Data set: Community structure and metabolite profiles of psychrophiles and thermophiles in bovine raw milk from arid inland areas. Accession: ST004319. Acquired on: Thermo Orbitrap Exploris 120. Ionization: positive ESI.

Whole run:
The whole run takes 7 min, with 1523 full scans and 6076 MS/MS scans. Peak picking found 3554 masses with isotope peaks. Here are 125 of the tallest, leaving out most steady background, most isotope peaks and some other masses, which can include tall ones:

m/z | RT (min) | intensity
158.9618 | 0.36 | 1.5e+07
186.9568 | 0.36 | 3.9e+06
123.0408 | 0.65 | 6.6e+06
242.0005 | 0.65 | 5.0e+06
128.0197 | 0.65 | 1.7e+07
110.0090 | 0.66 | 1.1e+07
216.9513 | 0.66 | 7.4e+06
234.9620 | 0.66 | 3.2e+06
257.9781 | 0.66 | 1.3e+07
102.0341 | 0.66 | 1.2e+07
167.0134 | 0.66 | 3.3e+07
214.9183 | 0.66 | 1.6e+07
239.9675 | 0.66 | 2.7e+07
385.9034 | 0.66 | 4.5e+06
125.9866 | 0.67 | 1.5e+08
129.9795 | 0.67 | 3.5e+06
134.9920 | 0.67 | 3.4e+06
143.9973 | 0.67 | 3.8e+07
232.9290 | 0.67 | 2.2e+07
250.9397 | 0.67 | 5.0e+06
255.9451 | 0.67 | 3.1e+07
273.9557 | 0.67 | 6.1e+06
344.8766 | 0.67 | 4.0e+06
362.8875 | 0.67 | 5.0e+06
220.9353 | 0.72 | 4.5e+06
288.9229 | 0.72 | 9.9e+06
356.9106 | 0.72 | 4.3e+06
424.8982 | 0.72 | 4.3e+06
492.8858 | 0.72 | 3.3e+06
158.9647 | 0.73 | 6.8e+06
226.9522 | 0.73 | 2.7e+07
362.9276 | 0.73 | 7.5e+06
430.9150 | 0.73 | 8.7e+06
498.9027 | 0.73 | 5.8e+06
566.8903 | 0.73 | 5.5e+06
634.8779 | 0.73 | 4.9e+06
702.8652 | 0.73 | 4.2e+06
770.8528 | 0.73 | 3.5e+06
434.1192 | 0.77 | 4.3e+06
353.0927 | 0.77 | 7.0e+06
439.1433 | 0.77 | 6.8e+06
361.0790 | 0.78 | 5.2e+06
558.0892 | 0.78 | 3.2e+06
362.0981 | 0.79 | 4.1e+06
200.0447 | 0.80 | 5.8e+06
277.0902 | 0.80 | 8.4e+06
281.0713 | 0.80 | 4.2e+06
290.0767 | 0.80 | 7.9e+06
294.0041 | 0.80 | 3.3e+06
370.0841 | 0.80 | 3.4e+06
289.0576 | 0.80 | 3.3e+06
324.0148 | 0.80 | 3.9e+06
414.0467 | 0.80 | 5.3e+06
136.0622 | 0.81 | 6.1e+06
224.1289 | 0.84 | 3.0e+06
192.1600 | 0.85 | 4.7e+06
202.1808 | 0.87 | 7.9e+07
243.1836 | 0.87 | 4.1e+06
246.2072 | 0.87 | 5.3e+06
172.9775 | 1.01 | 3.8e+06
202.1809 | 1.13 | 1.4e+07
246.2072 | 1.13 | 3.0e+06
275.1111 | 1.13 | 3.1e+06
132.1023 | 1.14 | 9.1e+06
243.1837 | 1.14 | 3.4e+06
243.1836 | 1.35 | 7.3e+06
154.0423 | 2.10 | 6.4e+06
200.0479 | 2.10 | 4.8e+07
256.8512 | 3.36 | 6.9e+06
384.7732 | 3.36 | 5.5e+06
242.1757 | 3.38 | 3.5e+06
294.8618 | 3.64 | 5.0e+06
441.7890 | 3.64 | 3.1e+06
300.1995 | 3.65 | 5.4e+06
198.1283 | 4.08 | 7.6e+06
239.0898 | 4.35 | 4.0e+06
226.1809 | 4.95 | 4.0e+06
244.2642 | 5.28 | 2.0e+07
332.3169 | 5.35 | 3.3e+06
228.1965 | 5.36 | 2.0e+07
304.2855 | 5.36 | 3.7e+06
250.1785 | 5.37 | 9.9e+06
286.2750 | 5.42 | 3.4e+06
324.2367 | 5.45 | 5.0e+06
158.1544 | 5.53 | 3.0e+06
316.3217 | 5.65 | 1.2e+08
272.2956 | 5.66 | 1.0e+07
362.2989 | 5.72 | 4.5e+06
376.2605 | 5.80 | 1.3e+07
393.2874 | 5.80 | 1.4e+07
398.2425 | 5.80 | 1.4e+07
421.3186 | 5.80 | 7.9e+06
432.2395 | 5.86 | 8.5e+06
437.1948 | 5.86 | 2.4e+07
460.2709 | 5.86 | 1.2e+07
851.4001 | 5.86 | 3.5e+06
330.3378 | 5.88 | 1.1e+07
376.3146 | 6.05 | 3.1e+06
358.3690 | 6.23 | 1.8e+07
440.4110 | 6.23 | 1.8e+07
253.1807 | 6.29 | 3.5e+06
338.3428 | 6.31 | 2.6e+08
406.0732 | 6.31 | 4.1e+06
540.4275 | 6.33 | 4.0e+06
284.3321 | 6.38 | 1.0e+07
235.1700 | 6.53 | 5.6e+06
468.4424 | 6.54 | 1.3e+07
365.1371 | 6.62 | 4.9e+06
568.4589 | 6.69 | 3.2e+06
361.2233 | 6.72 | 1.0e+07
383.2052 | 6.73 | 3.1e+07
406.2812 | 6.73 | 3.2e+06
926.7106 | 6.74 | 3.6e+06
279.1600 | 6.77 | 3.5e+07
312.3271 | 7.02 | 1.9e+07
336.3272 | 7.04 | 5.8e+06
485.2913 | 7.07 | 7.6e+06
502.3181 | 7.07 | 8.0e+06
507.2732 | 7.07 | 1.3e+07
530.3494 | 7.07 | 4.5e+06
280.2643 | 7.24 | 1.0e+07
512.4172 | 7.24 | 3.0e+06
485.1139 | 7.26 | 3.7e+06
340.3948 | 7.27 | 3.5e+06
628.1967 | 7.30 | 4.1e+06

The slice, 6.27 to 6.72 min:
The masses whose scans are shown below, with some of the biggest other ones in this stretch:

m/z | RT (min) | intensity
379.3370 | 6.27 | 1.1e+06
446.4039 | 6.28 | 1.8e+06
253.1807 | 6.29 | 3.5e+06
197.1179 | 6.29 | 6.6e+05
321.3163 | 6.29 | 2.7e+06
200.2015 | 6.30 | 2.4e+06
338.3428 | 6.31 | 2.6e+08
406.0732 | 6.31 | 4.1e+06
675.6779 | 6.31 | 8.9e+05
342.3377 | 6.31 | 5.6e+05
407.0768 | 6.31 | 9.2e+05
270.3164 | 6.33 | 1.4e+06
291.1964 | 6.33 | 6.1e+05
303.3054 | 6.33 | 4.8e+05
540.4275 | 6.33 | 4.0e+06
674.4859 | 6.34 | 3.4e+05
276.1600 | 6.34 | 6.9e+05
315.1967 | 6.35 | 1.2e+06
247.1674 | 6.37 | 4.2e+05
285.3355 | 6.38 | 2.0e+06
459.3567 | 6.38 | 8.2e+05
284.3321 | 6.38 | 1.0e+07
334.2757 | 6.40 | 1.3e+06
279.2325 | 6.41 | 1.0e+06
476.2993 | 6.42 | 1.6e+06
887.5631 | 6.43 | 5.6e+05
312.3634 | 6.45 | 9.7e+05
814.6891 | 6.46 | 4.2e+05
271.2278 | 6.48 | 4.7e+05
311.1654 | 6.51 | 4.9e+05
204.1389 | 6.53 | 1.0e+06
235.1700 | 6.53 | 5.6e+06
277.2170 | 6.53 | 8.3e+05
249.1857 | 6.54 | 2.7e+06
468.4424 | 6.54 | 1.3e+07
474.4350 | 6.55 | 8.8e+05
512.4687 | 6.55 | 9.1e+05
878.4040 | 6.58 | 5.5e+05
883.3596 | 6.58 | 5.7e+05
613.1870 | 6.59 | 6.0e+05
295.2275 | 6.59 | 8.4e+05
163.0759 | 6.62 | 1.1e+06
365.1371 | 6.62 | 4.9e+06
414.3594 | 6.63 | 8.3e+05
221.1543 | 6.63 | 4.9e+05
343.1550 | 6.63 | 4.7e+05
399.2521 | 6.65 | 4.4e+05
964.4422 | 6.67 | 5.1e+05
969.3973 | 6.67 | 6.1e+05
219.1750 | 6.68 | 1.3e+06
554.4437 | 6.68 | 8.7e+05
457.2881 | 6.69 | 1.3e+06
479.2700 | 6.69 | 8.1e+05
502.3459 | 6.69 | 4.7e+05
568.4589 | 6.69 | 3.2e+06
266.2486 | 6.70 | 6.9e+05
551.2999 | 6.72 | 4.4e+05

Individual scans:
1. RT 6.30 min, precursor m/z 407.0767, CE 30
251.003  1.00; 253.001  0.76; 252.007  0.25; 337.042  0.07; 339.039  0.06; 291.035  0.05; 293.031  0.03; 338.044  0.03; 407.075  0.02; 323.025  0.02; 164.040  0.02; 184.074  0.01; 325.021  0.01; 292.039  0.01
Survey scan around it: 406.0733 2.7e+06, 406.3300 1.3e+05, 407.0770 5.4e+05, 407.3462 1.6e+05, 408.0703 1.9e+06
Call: Ion formula C19H18Cl2N3O3+; adduct and structure open. The selected precursor is its M+1 isotope peak.

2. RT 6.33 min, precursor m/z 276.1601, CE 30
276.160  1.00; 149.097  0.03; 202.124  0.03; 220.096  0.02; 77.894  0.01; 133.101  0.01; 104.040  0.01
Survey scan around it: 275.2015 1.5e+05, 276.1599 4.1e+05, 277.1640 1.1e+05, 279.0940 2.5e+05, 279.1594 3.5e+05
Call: Ion formula C16H22NO3+; adduct and structure open. This scan alone may not settle the call.
Peak assignments: 133.101 = C10H13+; 149.097 = C10H13O+; 202.124 = C13H16NO+ loss of C3H6O2; 276.160 = C16H22NO3+ precursor

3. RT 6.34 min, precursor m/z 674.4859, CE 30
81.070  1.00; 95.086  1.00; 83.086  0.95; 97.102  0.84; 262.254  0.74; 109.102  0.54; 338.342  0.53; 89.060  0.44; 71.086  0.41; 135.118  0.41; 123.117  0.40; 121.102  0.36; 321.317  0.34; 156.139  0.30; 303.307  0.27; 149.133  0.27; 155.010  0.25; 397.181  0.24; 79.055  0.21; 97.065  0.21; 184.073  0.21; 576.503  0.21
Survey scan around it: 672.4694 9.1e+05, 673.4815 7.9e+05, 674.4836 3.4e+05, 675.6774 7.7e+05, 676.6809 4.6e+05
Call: Probably PA 34:2, C37H69O8P, as [M+H]+. The selected precursor is its M+1 isotope peak.

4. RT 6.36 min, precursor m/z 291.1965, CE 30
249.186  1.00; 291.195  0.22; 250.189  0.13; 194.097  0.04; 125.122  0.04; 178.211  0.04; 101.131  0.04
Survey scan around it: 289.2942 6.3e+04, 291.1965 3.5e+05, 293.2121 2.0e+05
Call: Ion formula C18H27O3+; adduct and structure open. This scan alone may not settle the call.
Peak assignments: 249.186 = C16H25O2+ loss of C2H2O; 291.195 = C18H27O3+ precursor

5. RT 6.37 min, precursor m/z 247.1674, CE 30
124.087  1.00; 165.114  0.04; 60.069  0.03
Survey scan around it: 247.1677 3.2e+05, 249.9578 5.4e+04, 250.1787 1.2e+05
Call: Ion formula probably C12H19N6+.
Peak assignments: 124.087 = C6H10N3+

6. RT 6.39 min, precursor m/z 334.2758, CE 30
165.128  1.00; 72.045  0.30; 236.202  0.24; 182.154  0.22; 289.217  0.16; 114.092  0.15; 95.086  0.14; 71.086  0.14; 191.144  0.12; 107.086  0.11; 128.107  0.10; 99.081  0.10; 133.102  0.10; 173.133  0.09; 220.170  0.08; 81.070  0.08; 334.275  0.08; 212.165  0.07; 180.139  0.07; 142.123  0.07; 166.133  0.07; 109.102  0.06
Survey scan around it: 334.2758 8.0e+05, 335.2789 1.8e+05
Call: Ion formula probably C21H36NO2+.
Peak assignments: 71.086 = C5H11+; 72.045 = C3H6NO+; 81.070 = C6H9+; 95.086 = C7H11+; 99.081 = C6H11O+; 107.086 = C8H11+; 109.102 = C8H13+; 114.092 = C6H12NO+; 128.107 = C7H14NO+; 133.102 = C10H13+; 142.123 = C8H16NO+; 165.128 = C11H17O+; 173.133 = C13H17+; 180.139 = C11H18NO+; 182.154 = C11H20NO+; 191.144 = C13H19O+; 212.165 = C12H22NO2+; 220.170 = C14H22NO+; 236.202 = C15H26NO+ loss of C6H10O; 289.217 = C19H29O2+ loss of C2H7N; 334.275 = C21H36NO2+ precursor

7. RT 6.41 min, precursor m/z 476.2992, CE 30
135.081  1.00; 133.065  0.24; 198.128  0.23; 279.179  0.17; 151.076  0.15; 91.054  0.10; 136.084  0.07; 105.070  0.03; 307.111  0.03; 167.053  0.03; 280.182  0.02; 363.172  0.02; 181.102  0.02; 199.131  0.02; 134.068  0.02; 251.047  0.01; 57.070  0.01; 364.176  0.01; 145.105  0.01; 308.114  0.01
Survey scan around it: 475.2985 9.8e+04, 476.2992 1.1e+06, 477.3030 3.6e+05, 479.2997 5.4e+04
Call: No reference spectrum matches. No confident formula. Fragments with one fitting formula: 151.076 C9H11O2+, 135.081 C9H11O+, 91.054 C7H7+.

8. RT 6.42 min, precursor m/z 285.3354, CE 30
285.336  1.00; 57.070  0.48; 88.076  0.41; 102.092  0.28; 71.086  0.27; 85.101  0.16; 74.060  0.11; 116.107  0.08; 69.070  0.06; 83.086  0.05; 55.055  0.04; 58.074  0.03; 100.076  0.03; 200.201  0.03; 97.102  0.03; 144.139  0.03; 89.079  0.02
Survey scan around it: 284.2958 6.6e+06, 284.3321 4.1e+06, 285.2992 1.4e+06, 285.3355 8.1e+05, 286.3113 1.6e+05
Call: Ion formula C19H42N+; adduct and structure open. Likely class: Organonitrogen compounds. The selected precursor is its M+1 isotope peak. The spectrum may be mixed.

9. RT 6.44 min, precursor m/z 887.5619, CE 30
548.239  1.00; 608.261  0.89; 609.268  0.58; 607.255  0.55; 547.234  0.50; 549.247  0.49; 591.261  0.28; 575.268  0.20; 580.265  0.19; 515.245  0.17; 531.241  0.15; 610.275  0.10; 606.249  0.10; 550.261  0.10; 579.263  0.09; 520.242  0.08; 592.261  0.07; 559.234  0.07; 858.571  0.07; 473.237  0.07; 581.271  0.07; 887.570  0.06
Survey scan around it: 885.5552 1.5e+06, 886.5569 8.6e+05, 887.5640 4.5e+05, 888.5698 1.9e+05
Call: Ion formula probably C55H73N4O6+. The selected precursor is its M+2 isotope peak.

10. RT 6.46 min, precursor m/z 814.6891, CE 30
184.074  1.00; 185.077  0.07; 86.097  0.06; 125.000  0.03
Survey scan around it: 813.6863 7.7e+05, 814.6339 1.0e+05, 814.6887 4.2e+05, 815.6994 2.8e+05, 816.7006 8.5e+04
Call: Lipid SM 42:2;O2 (C47H93N2O6P, [M+H]+); chains and positions are not fixed. The selected precursor is its M+1 isotope peak.

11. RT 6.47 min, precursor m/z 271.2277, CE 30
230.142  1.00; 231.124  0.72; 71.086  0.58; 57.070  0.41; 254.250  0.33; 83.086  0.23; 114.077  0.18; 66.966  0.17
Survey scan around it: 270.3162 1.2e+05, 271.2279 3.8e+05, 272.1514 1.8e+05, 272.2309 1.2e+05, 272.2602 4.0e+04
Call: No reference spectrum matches. No confident formula. Fragments with one fitting formula: 83.086 C6H11+, 71.086 C5H11+, 57.070 C4H9+.

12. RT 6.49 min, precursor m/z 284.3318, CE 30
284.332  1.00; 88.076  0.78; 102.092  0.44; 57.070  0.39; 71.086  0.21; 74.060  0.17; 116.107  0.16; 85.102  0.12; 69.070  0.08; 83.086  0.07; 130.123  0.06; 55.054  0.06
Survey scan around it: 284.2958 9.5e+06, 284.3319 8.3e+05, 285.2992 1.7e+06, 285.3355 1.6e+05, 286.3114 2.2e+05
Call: Ion formula probably C19H42N+. The spectrum may be mixed.

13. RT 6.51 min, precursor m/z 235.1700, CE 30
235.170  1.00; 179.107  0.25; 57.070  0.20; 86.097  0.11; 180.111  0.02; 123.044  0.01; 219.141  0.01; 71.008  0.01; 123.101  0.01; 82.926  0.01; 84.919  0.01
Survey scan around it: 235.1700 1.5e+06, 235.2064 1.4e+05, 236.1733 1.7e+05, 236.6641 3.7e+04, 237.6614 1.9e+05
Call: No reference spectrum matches. No confident formula. Precursor loses C4H8 to 179.107. Fragments with one fitting formula: 86.097 C5H12N+, 57.070 C4H9+. Often a marker: 86.097 (leucine or isoleucine immonium); isomers are possible.

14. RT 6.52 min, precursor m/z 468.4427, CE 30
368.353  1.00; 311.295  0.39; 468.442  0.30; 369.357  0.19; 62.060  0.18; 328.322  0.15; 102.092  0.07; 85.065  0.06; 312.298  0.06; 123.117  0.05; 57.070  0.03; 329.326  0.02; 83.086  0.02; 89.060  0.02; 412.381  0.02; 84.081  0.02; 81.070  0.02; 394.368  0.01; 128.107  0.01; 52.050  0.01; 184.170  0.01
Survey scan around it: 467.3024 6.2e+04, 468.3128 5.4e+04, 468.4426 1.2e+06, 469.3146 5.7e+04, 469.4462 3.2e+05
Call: [M+H]+ of C29H57NO3; probably CCCCCCCCCCCCCCCCCC(=O)OCCN1C(C)(C)CC(O)CC1(C)C or a near isomer. Likely class: Fatty Acyls.
Peak assignments: 62.060 = C2H8NO+; 85.065 = C5H9O+; 102.092 = C5H12NO+; 123.117 = C9H15+; 311.295 = C20H39O2+; 328.322 = C20H42NO2+; 368.353 = C23H46NO2+; 468.442 = C29H58NO3+ precursor

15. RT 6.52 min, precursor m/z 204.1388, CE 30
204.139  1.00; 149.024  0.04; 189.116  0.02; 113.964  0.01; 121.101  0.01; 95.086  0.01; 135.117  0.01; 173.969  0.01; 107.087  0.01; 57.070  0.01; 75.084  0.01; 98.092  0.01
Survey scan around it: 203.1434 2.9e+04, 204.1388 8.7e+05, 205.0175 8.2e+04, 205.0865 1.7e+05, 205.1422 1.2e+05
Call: Ion formula probably C13H18NO+.

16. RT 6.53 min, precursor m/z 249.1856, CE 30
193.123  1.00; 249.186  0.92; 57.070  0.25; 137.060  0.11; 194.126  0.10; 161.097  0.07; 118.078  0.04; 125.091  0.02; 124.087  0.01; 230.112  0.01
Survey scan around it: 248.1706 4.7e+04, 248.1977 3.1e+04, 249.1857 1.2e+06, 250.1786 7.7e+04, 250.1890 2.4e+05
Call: Likely 3',5'-Bis(tert-butyl)-4'-hydroxyacetophenone, CC(=O)c1cc(C(C)(C)C)c(O)c(C(C)(C)C)c1 (C16H24O2, [M+H]+).
Ranked candidates for C16H24O2 [M+H]+: 0.75 3',5'-Bis(tert-butyl)-4'-hydroxyacetophenone, CC(=O)c1cc(C(C)(C)C)c(O)c(C(C)(C)C)c1; 0.03 1-(3,5-ditert-butyl-2-hydroxyphenyl)ethanone, CC(=O)c1cc(C(C)(C)C)cc(C(C)(C)C)c1O; 0.03 7-tert-butyl-2,2,8-trimethyl-3,4-dihydrochromen-6-ol, Cc1c2c(cc(O)c1C(C)(C)C)CCC(C)(C)O2; 0.19 not listed
Peak assignments: 57.070 = C4H9+ from *C(C)(C)C; 137.060 = C8H9O2+; 161.097 = C11H13O+ loss of C5H12O; 193.123 = C12H17O2+ from *c1cc(C(C)=O)cc(C(C)(C)C)c1O; 249.186 = C16H25O2+ precursor

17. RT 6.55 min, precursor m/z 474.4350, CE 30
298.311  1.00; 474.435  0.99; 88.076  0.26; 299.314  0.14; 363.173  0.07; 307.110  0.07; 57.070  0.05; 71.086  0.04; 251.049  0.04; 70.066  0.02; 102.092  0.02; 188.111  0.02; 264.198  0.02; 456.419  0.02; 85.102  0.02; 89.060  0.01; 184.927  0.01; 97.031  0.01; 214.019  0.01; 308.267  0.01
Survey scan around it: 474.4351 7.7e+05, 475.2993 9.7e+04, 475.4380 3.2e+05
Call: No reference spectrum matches. Candidate ion formulas, none certain: C28H60NO2S+, score 0.09. Fragments with one fitting formula: 88.076 C4H10NO+.

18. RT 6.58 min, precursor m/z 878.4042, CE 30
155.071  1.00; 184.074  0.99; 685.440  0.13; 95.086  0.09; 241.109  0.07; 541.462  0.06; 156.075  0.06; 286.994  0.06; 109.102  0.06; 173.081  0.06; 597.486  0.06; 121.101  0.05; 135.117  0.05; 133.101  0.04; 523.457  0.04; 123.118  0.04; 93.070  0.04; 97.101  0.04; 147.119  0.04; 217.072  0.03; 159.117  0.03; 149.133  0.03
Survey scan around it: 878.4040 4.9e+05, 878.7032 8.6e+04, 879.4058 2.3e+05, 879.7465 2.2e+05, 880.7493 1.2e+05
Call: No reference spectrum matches. No confident formula. Fragments with one fitting formula: 155.071 C8H11O3+, 135.117 C10H15+, 121.101 C9H13+, 109.102 C8H13+, 95.086 C7H11+.

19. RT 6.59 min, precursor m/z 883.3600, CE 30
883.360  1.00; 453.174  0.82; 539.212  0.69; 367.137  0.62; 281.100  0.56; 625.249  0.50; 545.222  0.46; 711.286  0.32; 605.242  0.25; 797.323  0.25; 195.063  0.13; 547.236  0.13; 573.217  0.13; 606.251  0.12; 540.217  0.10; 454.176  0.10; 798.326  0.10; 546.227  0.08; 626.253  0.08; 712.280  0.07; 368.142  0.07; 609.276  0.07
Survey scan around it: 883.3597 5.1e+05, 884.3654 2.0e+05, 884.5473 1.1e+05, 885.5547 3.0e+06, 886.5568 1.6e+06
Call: Ion formula probably C40H60NaO20+. Likely class: Carboxylic acids and derivatives.
Peak assignments: 195.063 = C8H12NaO4+; 281.100 = C12H18NaO6+; 367.137 = C16H24NaO8+; 453.174 = C20H30NaO10+; 539.212 = C24H36NaO12+; 545.222 = C23H38NaO13+; 573.217 = C24H38NaO14+; 605.242 = C25H42NaO15+; 606.251 = C25H43NaO15+•; 711.286 = C32H48NaO16+; 883.360 = C40H60NaO20+ precursor

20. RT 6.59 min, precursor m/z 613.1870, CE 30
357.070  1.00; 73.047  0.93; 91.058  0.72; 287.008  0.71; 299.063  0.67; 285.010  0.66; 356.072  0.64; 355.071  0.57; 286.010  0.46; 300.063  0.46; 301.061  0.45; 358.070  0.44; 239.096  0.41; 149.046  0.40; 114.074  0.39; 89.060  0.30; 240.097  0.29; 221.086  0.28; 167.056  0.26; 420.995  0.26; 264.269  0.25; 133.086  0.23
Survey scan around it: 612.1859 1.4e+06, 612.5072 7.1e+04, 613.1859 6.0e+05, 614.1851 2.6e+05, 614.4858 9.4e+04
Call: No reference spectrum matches. No confident formula. Fragments with one fitting formula: 149.046 C6H5N4O+, 133.086 C6H13O3+, 89.060 C4H9O2+. Often a marker: 133.086 (polyethylene glycol unit), 89.060 (polyethylene glycol unit); isomers are possible.

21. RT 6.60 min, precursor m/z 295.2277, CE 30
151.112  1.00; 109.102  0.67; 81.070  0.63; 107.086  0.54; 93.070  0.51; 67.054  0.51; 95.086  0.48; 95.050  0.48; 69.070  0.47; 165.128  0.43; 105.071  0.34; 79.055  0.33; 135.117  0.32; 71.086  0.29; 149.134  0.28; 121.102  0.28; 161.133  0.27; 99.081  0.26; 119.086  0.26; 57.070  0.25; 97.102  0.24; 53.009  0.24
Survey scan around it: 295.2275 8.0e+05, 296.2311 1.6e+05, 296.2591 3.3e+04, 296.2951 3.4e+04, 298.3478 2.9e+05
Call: Ion C18H31O3+, likely [M+H]+ of C18H30O3; structure open.
Peak assignments: 57.070 = C4H9+; 67.054 = C5H7+; 69.070 = C5H9+; 71.086 = C5H11+; 79.055 = C6H7+; 81.070 = C6H9+; 93.070 = C7H9+; 95.086 = C7H11+; 97.102 = C7H13+; 99.081 = C6H11O+; 105.071 = C8H9+; 107.086 = C8H11+; 109.102 = C8H13+; 119.086 = C9H11+; 121.102 = C9H13+; 135.117 = C10H15+; 151.112 = C10H15O+; 161.133 = C12H17+; 165.128 = C11H17O+

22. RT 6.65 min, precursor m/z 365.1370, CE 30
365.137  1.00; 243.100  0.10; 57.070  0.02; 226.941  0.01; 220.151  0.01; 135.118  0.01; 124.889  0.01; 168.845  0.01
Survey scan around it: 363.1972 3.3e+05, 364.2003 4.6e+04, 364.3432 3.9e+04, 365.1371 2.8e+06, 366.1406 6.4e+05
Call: Ion formula probably C20H22NaO5+.
Peak assignments: 57.070 = C4H9+; 135.118 = C10H15+; 243.100 = C13H16NaO3+; 365.137 = C20H22NaO5+ precursor

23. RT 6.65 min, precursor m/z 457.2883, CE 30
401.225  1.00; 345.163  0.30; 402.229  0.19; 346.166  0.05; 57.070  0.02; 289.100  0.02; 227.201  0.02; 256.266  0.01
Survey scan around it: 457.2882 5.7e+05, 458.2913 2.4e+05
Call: Ion formula probably C28H42O3P+.
Ranked candidates for C28H41O3P [M+H]+: 0.27 CC(C)(C)c1cc(C(C)(C)C)c2op(O)oc3c(C(C)(C)C)cc(C(C)(C)C)cc3c2c1; 0.73 not listed
Peak assignments: 345.163 = C20H26O3P+; 401.225 = C24H34O3P+ loss of C4H8

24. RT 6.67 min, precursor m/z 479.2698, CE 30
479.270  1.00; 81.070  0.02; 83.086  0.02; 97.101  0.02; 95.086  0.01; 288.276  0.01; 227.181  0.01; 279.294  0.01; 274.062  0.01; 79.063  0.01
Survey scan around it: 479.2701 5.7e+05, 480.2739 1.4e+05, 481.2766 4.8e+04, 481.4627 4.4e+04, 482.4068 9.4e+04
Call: Ion formula probably C28H41NaO3P+. Another ion of the same compound would help confirm this.
Peak assignments: 81.070 = C6H9+; 83.086 = C6H11+; 95.086 = C7H11+; 97.101 = C7H13+; 479.270 = C28H41NaO3P+ precursor

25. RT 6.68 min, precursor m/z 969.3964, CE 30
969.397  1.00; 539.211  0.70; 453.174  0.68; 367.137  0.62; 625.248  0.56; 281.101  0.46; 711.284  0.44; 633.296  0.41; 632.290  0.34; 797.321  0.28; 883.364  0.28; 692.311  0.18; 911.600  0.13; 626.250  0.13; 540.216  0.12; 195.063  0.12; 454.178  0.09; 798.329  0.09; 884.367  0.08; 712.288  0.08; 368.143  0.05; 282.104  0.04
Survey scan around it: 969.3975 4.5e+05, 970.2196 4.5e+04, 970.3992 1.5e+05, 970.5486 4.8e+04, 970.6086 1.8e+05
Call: Ion C44H66NaO22+, likely [M+Na]+ of C44H66O22; structure open.
Ranked candidates for C44H66O22 [M+Na]+: 0.18 CC1CC(=O)OC(C)CC(=O)OC(C)CC(=O)OC(C)CC(=O)OC(C)CC(=O)OC(C)CC(=O)OC(C)CC(=O)OC(C)CC(=O)OC(C)CC(=O)OC(C)CC(=O)OC(C)CC(=O)O1 (in silico); 0.82 not listed
Peak assignments: 195.063 = C8H12NaO4+; 281.101 = C12H18NaO6+; 367.137 = C16H24NaO8+; 453.174 = C20H30NaO10+; 539.211 = C24H36NaO12+; 625.248 = C28H42NaO14+; 711.284 = C32H48NaO16+; 797.321 = C36H54NaO18+; 798.329 = C36H55NaO18+•; 883.364 = C42H59O20+; 969.397 = C44H66NaO22+ precursor

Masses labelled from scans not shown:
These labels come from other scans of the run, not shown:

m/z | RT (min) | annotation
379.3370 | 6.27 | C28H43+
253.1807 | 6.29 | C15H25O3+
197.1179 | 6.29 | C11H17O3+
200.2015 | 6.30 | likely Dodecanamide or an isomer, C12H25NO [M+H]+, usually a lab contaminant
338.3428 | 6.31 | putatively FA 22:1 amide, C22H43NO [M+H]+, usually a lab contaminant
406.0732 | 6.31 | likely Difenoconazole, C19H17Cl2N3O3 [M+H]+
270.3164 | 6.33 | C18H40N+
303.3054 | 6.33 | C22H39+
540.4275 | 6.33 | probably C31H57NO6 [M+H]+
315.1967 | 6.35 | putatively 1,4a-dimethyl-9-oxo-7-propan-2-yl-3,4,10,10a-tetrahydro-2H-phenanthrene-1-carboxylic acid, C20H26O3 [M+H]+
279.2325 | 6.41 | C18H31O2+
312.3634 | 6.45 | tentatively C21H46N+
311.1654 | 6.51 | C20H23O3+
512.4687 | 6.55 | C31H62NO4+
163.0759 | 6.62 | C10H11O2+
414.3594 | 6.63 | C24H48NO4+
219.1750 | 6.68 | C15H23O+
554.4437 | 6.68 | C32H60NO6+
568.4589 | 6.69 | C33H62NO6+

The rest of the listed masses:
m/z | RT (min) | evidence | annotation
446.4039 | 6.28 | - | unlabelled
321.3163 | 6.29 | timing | probably [M+H-NH3]+ of the molecule that gives 338.3428 (putatively FA 22:1 amide), usually a lab contaminant
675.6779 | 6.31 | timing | probably [2M+H]+ of the molecule that gives 338.3428 (putatively FA 22:1 amide), usually a lab contaminant
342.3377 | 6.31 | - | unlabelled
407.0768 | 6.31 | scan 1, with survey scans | probably an isotope peak of 406.0732
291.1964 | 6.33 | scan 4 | probably C18H27O3+
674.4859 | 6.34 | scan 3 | perhaps an isotope peak of C37H70O8P+
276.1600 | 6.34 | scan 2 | probably C16H22NO3+
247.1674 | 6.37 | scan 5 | tentatively C12H19N6+
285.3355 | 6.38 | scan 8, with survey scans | probably an isotope peak of 284.3321
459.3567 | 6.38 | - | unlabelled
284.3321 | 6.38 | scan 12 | tentatively C19H42N+ (the spectrum may be mixed)
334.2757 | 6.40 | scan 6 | tentatively C21H36NO2+
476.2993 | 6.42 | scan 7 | unlabelled
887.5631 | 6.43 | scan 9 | perhaps an isotope peak of C55H73N4O6+
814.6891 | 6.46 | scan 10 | perhaps an isotope peak of C47H94N2O6P+
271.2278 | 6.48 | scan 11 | unlabelled
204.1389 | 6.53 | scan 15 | tentatively C13H18NO+
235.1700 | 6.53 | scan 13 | unlabelled
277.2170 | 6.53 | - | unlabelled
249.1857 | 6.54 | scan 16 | likely 3',5'-Bis(tert-butyl)-4'-hydroxyacetophenone, C16H24O2 [M+H]+, usually a lab contaminant
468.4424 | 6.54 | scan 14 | likely CCCCCCCCCCCCCCCCCC(=O)OCCN1C(C)(C)CC(O)CC1(C)C or an isomer, C29H57NO3 [M+H]+, usually a lab contaminant
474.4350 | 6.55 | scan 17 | unlabelled
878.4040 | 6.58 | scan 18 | unlabelled
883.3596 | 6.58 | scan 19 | tentatively C40H60NaO20+
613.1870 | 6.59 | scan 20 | unlabelled
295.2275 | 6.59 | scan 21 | probably C18H30O3 [M+H]+
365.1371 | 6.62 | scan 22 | tentatively C20H22NaO5+
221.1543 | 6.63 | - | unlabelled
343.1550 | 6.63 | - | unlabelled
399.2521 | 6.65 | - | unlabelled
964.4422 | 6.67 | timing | probably [M+NH4]+ of the molecule that gives 969.3973 (C44H66O22)
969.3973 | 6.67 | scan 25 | probably C44H66O22 [M+Na]+
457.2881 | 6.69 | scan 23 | tentatively C28H42O3P+
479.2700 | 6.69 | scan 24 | tentatively C28H41NaO3P+
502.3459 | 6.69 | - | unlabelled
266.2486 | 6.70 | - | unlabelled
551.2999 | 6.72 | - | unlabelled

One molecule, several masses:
- At 6.31 min, 3 masses probably come from one molecule, putatively FA 22:1 amide (C22H43NO), usually a lab contaminant: 338.3428 [M+H]+, 675.6779 [2M+H]+ and 321.3163 [M+H-NH3]+.
- At 6.67 min, 2 masses probably come from one molecule, C44H66O22: 969.3973 [M+Na]+ and 964.4422 [M+NH4]+.